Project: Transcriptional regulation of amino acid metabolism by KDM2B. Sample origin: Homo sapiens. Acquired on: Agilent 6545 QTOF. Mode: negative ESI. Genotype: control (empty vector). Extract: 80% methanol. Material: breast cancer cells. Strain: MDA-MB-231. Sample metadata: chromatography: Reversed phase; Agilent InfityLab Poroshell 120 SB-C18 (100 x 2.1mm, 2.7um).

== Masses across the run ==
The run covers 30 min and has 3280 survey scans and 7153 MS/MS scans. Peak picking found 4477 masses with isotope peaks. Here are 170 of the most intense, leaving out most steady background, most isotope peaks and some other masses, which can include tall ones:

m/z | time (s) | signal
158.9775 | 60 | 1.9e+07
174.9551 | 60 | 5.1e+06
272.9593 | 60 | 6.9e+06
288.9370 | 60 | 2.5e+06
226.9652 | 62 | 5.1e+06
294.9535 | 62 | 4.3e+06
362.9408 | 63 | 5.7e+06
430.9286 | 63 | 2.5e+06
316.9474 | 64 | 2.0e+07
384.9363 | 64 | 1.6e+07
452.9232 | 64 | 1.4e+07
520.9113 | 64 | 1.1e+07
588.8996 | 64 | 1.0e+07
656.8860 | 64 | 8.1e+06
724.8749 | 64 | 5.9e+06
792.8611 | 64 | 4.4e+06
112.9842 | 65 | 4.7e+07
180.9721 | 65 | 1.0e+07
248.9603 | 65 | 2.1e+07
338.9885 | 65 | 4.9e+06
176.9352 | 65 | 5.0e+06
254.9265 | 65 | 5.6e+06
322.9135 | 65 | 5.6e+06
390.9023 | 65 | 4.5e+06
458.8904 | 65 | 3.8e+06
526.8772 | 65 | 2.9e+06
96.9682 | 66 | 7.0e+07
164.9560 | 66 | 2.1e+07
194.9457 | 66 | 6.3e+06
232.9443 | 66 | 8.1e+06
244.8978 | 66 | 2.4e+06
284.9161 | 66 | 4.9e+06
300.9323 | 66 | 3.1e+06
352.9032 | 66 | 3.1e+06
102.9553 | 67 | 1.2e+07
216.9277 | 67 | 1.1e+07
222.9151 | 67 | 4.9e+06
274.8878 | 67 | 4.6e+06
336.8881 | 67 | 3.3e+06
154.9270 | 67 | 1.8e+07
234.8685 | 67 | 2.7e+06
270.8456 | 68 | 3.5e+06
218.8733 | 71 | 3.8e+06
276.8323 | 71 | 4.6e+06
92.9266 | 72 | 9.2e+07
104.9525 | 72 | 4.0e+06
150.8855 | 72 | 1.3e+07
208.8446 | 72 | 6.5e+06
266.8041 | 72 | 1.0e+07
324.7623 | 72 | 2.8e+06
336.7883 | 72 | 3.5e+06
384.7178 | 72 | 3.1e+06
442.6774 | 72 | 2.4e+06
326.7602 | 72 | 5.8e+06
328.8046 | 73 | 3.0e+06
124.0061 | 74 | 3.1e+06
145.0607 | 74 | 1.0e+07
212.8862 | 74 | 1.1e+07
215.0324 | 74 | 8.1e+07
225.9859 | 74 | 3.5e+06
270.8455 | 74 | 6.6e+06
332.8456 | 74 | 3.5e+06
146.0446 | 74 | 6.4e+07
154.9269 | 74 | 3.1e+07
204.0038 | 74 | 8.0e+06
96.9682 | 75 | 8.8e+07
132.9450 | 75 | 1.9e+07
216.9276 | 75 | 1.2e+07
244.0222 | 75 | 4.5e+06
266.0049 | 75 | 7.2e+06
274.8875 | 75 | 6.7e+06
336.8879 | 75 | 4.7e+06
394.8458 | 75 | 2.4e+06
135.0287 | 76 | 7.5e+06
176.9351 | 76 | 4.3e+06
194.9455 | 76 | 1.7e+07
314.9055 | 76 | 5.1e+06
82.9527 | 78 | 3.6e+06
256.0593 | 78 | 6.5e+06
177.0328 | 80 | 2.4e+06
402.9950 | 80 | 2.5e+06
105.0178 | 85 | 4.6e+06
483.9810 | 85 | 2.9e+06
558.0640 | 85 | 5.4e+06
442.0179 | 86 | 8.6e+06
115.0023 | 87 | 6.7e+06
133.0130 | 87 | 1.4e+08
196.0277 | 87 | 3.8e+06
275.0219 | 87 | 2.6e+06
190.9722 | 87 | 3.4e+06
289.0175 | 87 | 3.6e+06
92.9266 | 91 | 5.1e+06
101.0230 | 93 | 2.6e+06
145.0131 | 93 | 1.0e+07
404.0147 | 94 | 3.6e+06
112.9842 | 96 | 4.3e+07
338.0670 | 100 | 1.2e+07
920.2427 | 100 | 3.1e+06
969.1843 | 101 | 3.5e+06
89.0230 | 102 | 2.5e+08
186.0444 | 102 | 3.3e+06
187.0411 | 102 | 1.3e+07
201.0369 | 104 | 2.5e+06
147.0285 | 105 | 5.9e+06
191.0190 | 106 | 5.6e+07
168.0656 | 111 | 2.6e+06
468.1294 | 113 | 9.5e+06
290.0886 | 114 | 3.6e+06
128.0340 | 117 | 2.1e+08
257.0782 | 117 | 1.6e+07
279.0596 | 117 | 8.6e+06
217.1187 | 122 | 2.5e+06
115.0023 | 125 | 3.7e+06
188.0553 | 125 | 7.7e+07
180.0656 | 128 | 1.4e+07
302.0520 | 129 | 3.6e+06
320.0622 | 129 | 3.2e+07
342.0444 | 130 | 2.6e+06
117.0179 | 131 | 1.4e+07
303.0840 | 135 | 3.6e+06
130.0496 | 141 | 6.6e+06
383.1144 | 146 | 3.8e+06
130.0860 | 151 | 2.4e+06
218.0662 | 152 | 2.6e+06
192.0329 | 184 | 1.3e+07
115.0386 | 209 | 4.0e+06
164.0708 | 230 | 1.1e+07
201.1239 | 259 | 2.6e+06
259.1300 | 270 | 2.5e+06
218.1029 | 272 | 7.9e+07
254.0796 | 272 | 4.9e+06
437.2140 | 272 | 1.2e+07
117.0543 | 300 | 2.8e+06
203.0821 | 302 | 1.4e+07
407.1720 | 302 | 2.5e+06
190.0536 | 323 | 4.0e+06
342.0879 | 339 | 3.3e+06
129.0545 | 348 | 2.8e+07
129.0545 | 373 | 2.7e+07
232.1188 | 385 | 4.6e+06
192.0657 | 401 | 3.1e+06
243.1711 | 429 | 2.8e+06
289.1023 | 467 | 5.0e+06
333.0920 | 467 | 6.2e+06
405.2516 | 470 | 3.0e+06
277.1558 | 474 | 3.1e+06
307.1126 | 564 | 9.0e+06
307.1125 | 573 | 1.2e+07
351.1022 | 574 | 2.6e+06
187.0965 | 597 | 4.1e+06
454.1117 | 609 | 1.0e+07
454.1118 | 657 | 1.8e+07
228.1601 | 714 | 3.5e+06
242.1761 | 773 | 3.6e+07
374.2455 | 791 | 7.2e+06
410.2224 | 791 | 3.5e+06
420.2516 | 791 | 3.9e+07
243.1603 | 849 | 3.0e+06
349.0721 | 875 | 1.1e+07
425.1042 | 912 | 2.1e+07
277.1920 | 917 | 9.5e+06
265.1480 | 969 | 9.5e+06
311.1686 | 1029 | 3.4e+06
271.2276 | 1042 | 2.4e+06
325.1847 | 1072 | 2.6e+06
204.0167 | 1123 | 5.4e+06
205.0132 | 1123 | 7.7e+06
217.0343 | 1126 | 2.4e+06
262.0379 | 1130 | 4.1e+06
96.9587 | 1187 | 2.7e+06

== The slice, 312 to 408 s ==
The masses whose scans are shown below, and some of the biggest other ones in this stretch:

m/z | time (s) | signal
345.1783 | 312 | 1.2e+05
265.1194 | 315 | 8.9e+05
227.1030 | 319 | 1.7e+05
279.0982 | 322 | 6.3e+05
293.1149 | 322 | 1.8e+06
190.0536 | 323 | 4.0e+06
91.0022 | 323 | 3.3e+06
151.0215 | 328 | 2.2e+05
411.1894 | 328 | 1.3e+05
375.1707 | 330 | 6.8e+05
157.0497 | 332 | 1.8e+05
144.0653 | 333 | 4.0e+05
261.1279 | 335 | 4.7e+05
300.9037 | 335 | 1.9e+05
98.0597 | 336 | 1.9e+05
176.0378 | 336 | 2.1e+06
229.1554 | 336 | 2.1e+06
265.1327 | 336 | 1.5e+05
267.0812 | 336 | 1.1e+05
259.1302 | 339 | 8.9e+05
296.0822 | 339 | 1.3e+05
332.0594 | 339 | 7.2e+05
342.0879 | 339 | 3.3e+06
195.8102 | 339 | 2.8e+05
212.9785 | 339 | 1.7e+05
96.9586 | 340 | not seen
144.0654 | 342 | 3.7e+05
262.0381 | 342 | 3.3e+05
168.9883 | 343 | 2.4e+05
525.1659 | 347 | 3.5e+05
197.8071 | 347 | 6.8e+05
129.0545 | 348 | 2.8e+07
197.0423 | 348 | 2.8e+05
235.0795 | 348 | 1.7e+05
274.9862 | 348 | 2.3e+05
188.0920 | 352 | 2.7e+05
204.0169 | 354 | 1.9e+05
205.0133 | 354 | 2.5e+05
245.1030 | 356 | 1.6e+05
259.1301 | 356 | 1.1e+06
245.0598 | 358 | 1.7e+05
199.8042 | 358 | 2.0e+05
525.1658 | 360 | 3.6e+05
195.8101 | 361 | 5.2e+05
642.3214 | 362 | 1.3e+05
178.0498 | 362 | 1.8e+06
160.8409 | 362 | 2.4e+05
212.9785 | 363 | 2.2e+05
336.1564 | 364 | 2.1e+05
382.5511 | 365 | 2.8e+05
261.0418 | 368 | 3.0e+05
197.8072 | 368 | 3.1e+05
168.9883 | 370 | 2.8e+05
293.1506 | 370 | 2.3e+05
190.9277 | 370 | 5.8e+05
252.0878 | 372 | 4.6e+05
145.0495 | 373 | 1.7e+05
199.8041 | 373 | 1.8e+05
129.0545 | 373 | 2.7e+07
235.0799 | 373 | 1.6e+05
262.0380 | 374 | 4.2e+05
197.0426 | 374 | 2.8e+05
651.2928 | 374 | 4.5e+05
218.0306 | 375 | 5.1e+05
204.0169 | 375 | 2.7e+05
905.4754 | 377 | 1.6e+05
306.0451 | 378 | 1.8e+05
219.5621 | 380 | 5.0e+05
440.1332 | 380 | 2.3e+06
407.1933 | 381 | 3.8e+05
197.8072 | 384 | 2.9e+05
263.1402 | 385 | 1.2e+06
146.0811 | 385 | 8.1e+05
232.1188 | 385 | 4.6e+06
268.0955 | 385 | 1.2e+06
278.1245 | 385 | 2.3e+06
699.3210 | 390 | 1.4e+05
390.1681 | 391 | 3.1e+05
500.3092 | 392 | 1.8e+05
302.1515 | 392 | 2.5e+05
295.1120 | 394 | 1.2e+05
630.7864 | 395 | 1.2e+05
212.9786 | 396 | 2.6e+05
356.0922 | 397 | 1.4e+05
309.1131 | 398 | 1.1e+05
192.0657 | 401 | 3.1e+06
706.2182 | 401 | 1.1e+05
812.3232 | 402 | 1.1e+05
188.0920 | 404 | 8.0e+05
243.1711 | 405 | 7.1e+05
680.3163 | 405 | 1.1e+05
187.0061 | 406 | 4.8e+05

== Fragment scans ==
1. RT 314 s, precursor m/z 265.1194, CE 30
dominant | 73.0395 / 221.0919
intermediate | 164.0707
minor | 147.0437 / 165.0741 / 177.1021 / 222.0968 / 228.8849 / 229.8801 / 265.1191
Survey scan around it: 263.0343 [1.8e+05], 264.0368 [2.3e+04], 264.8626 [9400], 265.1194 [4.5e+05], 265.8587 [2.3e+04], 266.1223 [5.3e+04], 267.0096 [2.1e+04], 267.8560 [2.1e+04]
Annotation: [M-H]- of C13H18N2O4: H-Thr-Phe-OH, CC(O)C(N)C(=O)NC(Cc1ccccc1)C(=O)O, or an isomer much like it. Class: Carboxylic acids and derivatives.
Annotated peaks: 73.0395 = C2H5N2O- | 147.0437 = C9H7O2- | 164.0707 = C9H10NO2- | 221.0919 = C11H13N2O3- | 265.1191 = precursor

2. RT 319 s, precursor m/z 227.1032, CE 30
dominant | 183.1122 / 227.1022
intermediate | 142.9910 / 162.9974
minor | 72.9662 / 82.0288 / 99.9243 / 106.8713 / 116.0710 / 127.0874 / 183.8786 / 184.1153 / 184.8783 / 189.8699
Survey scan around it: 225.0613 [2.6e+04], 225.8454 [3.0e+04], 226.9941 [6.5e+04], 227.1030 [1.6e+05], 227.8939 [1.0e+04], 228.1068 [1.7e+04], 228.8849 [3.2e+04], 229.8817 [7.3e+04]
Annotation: [M-H]- of C10H16N2O4; probably Pyroglutamylvaline, CC(C)C(NC(=O)C1CCC(=O)N1)C(=O)O or a near isomer.
Annotated peaks: 82.0288 = C4H4NO- | 116.0710 = C5H10NO2- | 127.0874 = C6H11N2O- | 183.1122 = C9H15N2O2- | 227.1022 = precursor

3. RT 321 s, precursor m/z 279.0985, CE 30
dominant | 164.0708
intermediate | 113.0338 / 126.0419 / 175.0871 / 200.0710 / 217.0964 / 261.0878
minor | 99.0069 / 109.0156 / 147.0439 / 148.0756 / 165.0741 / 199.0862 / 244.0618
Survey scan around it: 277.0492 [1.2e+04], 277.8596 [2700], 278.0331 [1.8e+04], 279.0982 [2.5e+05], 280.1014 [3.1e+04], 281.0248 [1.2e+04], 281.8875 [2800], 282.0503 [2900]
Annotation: [M-H]-, C13H16N2O5, NC(CC(=O)O)C(=O)NC(Cc1ccccc1)C(=O)O, Asp-Phe [level 2].
Annotated peaks: 99.0069 = C4H3O3- | 113.0338 = C4H5N2O2- | 126.0419 = C5H6N2O2-• | 147.0439 = C9H7O2- (piece *C(Cc1ccccc1)C(=O)O) | 148.0756 = C9H10NO- | 164.0708 = C9H10NO2- (piece *NC(Cc1ccccc1)C(=O)O) | 175.0871 = C10H11N2O- | 199.0862 = C12H11N2O- | 200.0710 = C12H10NO2- | 217.0964 = C12H13N2O2-

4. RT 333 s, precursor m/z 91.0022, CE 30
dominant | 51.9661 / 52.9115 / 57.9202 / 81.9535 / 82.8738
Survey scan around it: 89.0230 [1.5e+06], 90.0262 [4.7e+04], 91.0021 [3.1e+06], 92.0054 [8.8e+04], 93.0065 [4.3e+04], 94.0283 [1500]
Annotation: Likely inorganic or metal-containing ion.

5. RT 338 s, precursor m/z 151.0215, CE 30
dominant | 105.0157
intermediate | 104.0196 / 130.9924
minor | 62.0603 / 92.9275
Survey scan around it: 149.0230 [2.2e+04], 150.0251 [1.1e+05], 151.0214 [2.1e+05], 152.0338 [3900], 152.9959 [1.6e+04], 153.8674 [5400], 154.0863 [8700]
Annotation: Precursor loses CH2O2 to 105.0157.

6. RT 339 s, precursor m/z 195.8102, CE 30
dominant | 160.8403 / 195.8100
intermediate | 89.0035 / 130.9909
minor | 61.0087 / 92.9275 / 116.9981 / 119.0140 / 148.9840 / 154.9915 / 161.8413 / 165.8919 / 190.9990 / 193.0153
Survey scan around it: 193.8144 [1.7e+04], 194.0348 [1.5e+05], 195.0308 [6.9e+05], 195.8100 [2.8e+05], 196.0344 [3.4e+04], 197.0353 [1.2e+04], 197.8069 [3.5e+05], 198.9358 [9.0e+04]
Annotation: Likely inorganic or metal-containing ion. The spectrum may be mixed.

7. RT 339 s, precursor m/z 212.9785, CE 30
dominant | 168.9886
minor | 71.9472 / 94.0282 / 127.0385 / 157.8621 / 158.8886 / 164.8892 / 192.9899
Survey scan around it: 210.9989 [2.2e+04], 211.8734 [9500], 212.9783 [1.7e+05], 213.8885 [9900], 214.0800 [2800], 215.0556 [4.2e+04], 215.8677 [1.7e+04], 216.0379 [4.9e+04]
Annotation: Best structure, with high confidence: PFBA, O=C(O)C(F)(F)C(F)(F)C(F)(F)F (C4HF7O2, [M-H]-).
Chance of each structure for C4HF7O2 [M-H]-: PFBA, O=C(O)C(F)(F)C(F)(F)C(F)(F)F (94%) | not listed (6%)
Annotated peaks: 168.9886 = C3F7-

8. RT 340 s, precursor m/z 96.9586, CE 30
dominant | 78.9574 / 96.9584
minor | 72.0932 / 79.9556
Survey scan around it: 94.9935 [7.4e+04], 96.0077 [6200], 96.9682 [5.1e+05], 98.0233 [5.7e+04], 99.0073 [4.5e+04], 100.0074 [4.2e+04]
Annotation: Likely inorganic or metal-containing ion.

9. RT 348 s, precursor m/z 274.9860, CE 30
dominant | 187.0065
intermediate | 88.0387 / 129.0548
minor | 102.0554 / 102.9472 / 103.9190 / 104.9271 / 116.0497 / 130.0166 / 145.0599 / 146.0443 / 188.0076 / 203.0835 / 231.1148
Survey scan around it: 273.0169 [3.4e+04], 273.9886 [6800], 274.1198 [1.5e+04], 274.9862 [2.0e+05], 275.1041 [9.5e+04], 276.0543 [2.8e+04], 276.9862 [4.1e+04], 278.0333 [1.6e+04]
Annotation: Unassigned.

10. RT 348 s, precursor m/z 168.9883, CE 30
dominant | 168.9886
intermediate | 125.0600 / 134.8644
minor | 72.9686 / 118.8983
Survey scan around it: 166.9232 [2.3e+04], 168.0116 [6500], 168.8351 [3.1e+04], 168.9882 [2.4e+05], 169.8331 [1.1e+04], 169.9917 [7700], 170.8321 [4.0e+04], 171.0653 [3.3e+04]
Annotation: Likely inorganic or metal-containing ion.

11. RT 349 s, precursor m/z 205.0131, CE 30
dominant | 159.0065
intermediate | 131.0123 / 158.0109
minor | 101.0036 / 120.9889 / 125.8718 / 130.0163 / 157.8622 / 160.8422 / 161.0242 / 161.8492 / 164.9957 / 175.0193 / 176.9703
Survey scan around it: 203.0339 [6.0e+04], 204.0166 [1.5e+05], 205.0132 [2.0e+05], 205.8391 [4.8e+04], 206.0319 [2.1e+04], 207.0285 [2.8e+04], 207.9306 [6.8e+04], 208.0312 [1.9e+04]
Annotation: Precursor loses CH2O2 to 159.0065, C2H2O3 to 131.0123. Formula candidates: C5H6ClN4O3- 0.53. If C5H6ClN4O3-: fragments: 159.0065 C4H4ClN4O-, 130.0163 C4H5ClN3-.

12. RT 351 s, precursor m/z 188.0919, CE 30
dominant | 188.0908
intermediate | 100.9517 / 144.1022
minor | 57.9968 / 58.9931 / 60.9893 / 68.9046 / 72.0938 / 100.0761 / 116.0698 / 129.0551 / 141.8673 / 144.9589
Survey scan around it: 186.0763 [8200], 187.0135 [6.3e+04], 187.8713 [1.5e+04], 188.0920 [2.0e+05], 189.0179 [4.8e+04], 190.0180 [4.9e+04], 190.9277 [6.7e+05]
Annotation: Ion C8H14NO4-, likely [M-H]- of C8H15NO4; structure open.
Annotated peaks: 100.0761 = C5H10NO- | 116.0698 = C5H10NO2- | 129.0551 = C6H9O3- | 144.1022 = C7H14NO2- | 188.0908 = precursor

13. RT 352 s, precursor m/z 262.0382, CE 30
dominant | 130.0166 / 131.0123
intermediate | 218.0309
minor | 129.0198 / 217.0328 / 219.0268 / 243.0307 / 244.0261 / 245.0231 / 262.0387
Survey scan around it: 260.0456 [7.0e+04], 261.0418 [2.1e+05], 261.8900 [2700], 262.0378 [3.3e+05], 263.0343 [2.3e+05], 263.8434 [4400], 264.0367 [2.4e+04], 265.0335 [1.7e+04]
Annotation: Likely metal adduct ion.

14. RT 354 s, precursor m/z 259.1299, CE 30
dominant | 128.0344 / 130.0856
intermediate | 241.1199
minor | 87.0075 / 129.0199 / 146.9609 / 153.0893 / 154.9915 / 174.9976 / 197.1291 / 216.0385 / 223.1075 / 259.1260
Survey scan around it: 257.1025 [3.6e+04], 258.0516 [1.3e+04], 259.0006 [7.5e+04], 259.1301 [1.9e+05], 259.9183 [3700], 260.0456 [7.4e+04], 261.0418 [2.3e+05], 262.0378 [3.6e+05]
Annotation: Ion formula probably C11H19N2O5-. This spectrum alone may not be enough to confirm it.
Annotated peaks: 128.0344 = C5H6NO3- | 130.0856 = C6H12NO2- | 223.1075 = C11H15N2O3- | 259.1260 = precursor

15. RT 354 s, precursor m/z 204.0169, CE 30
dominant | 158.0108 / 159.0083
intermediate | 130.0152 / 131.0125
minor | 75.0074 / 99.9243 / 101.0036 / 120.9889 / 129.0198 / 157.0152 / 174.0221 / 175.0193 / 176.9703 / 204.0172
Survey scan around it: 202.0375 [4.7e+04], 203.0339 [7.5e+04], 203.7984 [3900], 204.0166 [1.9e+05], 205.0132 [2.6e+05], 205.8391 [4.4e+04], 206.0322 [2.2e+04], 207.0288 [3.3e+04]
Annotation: Precursor loses CH2O2 to 158.0108, C2H2O3 to 130.0152.

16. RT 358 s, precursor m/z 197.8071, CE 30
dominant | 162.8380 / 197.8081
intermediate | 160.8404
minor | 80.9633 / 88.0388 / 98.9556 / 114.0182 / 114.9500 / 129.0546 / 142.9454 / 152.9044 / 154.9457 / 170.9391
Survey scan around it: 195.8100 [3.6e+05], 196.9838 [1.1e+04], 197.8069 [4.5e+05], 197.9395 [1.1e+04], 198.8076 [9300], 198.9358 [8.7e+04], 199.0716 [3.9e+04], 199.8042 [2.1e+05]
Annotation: Likely inorganic or metal-containing ion.

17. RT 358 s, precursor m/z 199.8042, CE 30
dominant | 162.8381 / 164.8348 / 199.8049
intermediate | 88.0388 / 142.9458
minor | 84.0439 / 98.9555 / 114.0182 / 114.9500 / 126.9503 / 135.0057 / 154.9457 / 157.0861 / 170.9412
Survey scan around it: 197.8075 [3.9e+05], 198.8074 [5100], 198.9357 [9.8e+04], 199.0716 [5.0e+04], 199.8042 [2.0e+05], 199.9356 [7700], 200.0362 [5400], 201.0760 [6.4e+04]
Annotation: Likely inorganic or metal-containing ion.

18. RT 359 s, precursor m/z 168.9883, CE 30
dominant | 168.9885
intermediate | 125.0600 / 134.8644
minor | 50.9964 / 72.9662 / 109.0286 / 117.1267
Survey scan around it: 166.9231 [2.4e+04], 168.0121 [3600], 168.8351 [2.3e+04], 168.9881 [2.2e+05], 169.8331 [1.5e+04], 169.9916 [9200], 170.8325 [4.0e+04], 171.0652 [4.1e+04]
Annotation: Likely inorganic or metal-containing ion. This scan alone may not settle the call.

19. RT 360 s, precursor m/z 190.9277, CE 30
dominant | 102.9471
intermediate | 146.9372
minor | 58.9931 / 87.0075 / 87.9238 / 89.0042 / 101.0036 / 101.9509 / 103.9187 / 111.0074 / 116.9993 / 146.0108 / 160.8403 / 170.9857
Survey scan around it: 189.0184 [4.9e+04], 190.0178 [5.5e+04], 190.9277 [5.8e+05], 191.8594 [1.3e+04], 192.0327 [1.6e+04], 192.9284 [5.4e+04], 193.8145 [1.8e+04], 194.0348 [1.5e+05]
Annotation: Likely inorganic or metal-containing ion.

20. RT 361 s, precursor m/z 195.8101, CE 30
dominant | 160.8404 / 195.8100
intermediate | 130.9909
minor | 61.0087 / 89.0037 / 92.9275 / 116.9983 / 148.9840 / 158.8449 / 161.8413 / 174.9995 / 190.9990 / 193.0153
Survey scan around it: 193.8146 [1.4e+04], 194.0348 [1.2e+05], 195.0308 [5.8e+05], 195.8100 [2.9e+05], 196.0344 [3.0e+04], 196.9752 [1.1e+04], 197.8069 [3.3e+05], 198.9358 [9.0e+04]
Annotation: Likely inorganic or metal-containing ion. The spectrum may be mixed.

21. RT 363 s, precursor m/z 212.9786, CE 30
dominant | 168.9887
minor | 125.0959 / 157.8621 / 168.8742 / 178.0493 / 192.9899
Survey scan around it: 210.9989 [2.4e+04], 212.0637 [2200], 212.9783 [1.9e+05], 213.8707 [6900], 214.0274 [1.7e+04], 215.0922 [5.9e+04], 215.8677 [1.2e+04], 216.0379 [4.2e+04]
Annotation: Best structure, with high confidence: PFBA, O=C(O)C(F)(F)C(F)(F)C(F)(F)F (C4HF7O2, [M-H]-).
Chance of each structure for C4HF7O2 [M-H]-: PFBA, O=C(O)C(F)(F)C(F)(F)C(F)(F)F (95%) | not listed (5%)
Annotated peaks: 168.9887 = C3F7-

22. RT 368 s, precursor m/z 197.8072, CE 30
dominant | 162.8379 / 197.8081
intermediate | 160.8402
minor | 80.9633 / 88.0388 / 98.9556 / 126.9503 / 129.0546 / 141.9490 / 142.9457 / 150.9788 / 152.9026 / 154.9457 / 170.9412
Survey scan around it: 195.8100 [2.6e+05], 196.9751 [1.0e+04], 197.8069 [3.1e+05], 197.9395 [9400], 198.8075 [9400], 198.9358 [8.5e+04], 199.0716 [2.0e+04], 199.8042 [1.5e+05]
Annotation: Likely inorganic or metal-containing ion.

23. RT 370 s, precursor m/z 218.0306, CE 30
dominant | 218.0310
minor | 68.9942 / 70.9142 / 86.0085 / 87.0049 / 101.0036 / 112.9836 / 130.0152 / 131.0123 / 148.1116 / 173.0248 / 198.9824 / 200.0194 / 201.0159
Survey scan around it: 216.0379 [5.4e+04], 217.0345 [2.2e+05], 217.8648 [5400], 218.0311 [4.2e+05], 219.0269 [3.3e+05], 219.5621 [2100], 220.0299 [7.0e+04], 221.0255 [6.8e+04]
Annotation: Precursor loses H2O to 200.0194.

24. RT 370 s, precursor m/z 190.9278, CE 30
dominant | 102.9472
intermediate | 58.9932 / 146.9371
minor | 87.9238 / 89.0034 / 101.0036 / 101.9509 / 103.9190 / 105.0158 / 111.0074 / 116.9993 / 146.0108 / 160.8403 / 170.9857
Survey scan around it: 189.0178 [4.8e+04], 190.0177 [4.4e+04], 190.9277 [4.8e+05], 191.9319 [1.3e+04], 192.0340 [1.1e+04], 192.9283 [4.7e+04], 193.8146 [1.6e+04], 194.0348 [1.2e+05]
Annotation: Likely inorganic or metal-containing ion.

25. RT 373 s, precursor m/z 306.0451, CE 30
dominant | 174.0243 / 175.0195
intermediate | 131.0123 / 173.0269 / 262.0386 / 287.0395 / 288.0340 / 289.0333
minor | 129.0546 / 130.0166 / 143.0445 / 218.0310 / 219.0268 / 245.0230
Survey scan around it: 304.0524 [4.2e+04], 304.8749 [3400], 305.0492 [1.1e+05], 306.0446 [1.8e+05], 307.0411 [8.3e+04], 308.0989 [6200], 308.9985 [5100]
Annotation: Unknown.

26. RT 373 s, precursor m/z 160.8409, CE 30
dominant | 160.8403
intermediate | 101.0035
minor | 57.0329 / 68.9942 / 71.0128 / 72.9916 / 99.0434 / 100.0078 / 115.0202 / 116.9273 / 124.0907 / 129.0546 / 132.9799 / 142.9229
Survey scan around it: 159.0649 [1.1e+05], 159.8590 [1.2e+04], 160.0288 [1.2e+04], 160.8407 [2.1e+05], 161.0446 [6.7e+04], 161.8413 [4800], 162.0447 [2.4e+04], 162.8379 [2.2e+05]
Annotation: Unknown.

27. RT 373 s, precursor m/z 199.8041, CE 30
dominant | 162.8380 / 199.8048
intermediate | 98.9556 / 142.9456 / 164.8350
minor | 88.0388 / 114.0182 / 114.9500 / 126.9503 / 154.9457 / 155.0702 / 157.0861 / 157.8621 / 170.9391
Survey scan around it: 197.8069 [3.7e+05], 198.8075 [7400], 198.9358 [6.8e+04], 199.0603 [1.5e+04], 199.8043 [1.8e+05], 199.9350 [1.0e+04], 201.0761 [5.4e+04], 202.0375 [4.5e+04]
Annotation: Likely inorganic or metal-containing ion.

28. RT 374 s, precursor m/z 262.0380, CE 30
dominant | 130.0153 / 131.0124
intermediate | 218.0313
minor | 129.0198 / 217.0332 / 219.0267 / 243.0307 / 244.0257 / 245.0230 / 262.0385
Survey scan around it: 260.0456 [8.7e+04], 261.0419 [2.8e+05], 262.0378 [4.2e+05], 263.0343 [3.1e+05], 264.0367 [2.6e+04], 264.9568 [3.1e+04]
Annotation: Likely metal adduct ion.

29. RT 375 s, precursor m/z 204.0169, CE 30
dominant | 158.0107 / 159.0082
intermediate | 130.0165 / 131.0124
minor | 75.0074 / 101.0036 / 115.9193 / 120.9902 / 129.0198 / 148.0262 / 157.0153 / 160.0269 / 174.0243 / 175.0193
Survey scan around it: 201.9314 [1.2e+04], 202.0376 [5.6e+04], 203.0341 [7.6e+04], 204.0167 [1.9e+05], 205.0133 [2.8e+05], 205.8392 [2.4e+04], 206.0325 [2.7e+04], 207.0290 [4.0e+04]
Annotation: Precursor loses CH2O2 to 158.0107, C2H2O3 to 130.0165.

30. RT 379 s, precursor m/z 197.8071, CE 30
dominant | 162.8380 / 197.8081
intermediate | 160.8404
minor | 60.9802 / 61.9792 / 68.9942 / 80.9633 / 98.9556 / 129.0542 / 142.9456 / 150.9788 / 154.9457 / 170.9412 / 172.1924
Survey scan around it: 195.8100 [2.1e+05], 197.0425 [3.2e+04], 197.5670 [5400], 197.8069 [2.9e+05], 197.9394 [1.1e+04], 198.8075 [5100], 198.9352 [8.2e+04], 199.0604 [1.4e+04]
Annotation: Likely inorganic or metal-containing ion.

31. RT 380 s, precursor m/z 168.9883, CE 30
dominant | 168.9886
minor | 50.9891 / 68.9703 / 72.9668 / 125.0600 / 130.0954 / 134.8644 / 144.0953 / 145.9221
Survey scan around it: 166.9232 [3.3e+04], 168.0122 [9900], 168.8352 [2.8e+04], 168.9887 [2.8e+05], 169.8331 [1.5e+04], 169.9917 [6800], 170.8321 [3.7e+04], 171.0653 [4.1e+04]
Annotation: Likely inorganic or metal-containing ion. This scan alone may not settle the call.

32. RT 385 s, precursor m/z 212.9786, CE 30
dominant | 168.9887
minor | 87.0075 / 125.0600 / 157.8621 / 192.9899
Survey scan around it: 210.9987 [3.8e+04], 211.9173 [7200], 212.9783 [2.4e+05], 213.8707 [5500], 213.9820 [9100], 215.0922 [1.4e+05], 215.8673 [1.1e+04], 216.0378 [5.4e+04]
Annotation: Best structure, with high confidence: PFBA, O=C(O)C(F)(F)C(F)(F)C(F)(F)F (C4HF7O2, [M-H]-).
Chance of each structure for C4HF7O2 [M-H]-: PFBA, O=C(O)C(F)(F)C(F)(F)C(F)(F)F (93%) | not listed (7%)
Annotated peaks: 168.9887 = C3F7-

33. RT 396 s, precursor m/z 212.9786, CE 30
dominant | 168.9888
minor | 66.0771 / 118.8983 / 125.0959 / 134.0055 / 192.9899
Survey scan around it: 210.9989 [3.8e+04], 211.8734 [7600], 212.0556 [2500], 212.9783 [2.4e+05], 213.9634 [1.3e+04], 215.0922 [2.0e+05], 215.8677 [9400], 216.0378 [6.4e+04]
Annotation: Best structure, with high confidence: PFBA, O=C(O)C(F)(F)C(F)(F)C(F)(F)F (C4HF7O2, [M-H]-).
Chance of each structure for C4HF7O2 [M-H]-: PFBA, O=C(O)C(F)(F)C(F)(F)C(F)(F)F (95%) | not listed (5%)
Annotated peaks: 168.9888 = C3F7-

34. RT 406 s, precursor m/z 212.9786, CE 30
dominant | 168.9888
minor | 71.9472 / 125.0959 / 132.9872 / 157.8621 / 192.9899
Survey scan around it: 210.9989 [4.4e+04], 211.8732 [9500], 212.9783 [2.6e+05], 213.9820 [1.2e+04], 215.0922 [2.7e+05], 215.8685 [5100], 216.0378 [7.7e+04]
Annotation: Best structure, with high confidence: PFBA, O=C(O)C(F)(F)C(F)(F)C(F)(F)F (C4HF7O2, [M-H]-).
Chance of each structure for C4HF7O2 [M-H]-: PFBA, O=C(O)C(F)(F)C(F)(F)C(F)(F)F (95%) | not listed (5%)
Annotated peaks: 168.9888 = C3F7-

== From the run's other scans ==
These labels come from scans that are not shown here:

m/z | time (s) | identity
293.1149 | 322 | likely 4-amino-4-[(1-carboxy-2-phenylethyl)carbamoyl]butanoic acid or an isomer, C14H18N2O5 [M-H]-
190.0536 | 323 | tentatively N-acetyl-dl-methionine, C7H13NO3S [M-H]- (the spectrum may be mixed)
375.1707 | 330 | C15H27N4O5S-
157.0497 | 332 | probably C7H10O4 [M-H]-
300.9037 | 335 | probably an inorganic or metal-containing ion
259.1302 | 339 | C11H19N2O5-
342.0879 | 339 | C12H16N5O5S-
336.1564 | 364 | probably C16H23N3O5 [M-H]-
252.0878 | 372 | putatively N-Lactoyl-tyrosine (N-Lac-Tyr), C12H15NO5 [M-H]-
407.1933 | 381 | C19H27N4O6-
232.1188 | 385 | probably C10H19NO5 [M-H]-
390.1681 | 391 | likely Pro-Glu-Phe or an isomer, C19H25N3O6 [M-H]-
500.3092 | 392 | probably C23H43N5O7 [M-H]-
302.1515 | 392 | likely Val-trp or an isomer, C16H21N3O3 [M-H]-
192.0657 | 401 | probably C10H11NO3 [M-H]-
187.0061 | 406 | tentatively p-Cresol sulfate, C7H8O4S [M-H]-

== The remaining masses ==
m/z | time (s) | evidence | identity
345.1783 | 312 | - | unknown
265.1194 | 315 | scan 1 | H-Thr-Phe-OH or an isomer, C13H18N2O4 [M-H]-
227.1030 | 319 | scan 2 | likely Pyroglutamylvaline or an isomer, C10H16N2O4 [M-H]-
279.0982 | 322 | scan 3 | putatively Asp-Phe, C13H16N2O5 [M-H]-
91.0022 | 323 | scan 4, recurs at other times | probably an inorganic or metal-containing ion (perhaps background, or a peak's tail)
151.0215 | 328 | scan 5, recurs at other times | unknown (perhaps background, or a peak's tail)
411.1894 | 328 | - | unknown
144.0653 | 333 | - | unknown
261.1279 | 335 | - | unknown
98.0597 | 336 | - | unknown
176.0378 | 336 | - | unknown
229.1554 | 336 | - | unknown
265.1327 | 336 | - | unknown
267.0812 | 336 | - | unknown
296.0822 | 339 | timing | probably [M-H]- of the molecule that gives 342.0879 (C11H15N5O3S)
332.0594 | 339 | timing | probably [M+Cl]- of the molecule that gives 342.0879 (C11H15N5O3S)
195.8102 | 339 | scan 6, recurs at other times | probably an inorganic or metal-containing ion (perhaps background, or a peak's tail)
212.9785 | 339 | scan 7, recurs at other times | PFBA, C4HF7O2 [M-H]-, usually a lab contaminant (perhaps background, or a peak's tail)
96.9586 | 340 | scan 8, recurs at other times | probably an inorganic or metal-containing ion (not in the survey scan, so doubtful) (perhaps background, or a peak's tail)
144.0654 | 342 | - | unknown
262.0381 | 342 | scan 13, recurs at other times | probably a metal adduct ion (perhaps background, or a peak's tail)
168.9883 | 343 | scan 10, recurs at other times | probably an inorganic or metal-containing ion (perhaps background, or a peak's tail)
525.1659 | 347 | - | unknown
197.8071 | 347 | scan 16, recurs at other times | probably an inorganic or metal-containing ion (perhaps background, or a peak's tail)
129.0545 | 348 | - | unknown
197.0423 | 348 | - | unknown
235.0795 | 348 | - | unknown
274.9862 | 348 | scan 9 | unknown
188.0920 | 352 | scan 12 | probably C8H15NO4 [M-H]-
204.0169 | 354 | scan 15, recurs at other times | unknown (perhaps background, or a peak's tail)
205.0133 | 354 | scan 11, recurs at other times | unknown (perhaps background, or a peak's tail)
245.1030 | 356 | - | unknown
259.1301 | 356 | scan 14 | tentatively C11H19N2O5-
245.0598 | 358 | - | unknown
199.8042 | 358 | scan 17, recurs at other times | probably an inorganic or metal-containing ion (perhaps background, or a peak's tail)
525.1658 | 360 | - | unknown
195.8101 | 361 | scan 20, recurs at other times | probably an inorganic or metal-containing ion (perhaps background, or a peak's tail)
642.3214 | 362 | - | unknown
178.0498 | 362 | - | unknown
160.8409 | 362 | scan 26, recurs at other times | unknown (perhaps background, or a peak's tail)
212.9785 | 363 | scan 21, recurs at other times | PFBA, C4HF7O2 [M-H]-, usually a lab contaminant (perhaps background, or a peak's tail)
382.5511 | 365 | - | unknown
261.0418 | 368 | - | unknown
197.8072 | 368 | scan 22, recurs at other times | probably an inorganic or metal-containing ion (perhaps background, or a peak's tail)
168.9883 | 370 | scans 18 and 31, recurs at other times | probably an inorganic or metal-containing ion (perhaps background, or a peak's tail)
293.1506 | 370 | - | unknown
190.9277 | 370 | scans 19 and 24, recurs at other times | probably an inorganic or metal-containing ion (perhaps background, or a peak's tail)
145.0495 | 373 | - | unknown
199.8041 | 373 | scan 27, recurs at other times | probably an inorganic or metal-containing ion (perhaps background, or a peak's tail)
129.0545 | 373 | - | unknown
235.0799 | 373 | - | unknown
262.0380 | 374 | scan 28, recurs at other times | probably a metal adduct ion (perhaps background, or a peak's tail)
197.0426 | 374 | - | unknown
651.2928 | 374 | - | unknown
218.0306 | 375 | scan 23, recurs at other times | unknown (perhaps background, or a peak's tail)
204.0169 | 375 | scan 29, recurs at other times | unknown (perhaps background, or a peak's tail)
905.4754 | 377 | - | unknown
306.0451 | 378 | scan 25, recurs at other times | unknown (perhaps background, or a peak's tail)
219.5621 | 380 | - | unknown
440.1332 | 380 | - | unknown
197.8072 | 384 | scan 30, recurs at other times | probably an inorganic or metal-containing ion (perhaps background, or a peak's tail)
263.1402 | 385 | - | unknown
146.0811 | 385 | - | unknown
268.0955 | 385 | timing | probably [M+Cl]- of the molecule that gives 232.1188 (C10H19NO5)
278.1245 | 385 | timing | probably [M+HCOO]- of the molecule that gives 232.1188 (C10H19NO5)
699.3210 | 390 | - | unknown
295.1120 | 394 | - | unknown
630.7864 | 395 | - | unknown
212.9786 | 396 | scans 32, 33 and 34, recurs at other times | PFBA, C4HF7O2 [M-H]-, usually a lab contaminant (perhaps background, or a peak's tail)
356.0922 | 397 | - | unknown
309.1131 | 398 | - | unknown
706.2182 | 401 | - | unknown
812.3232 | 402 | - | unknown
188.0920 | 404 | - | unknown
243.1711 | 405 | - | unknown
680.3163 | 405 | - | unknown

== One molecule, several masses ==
- At 339 s, 3 masses probably come from one molecule, C11H15N5O3S: 342.0879 [M+HCOO]-, 296.0822 [M-H]- and 332.0594 [M+Cl]-.
- At 385 s, 3 masses probably come from one molecule, C10H19NO5: 232.1188 [M-H]-, 278.1245 [M+HCOO]- and 268.0955 [M+Cl]-.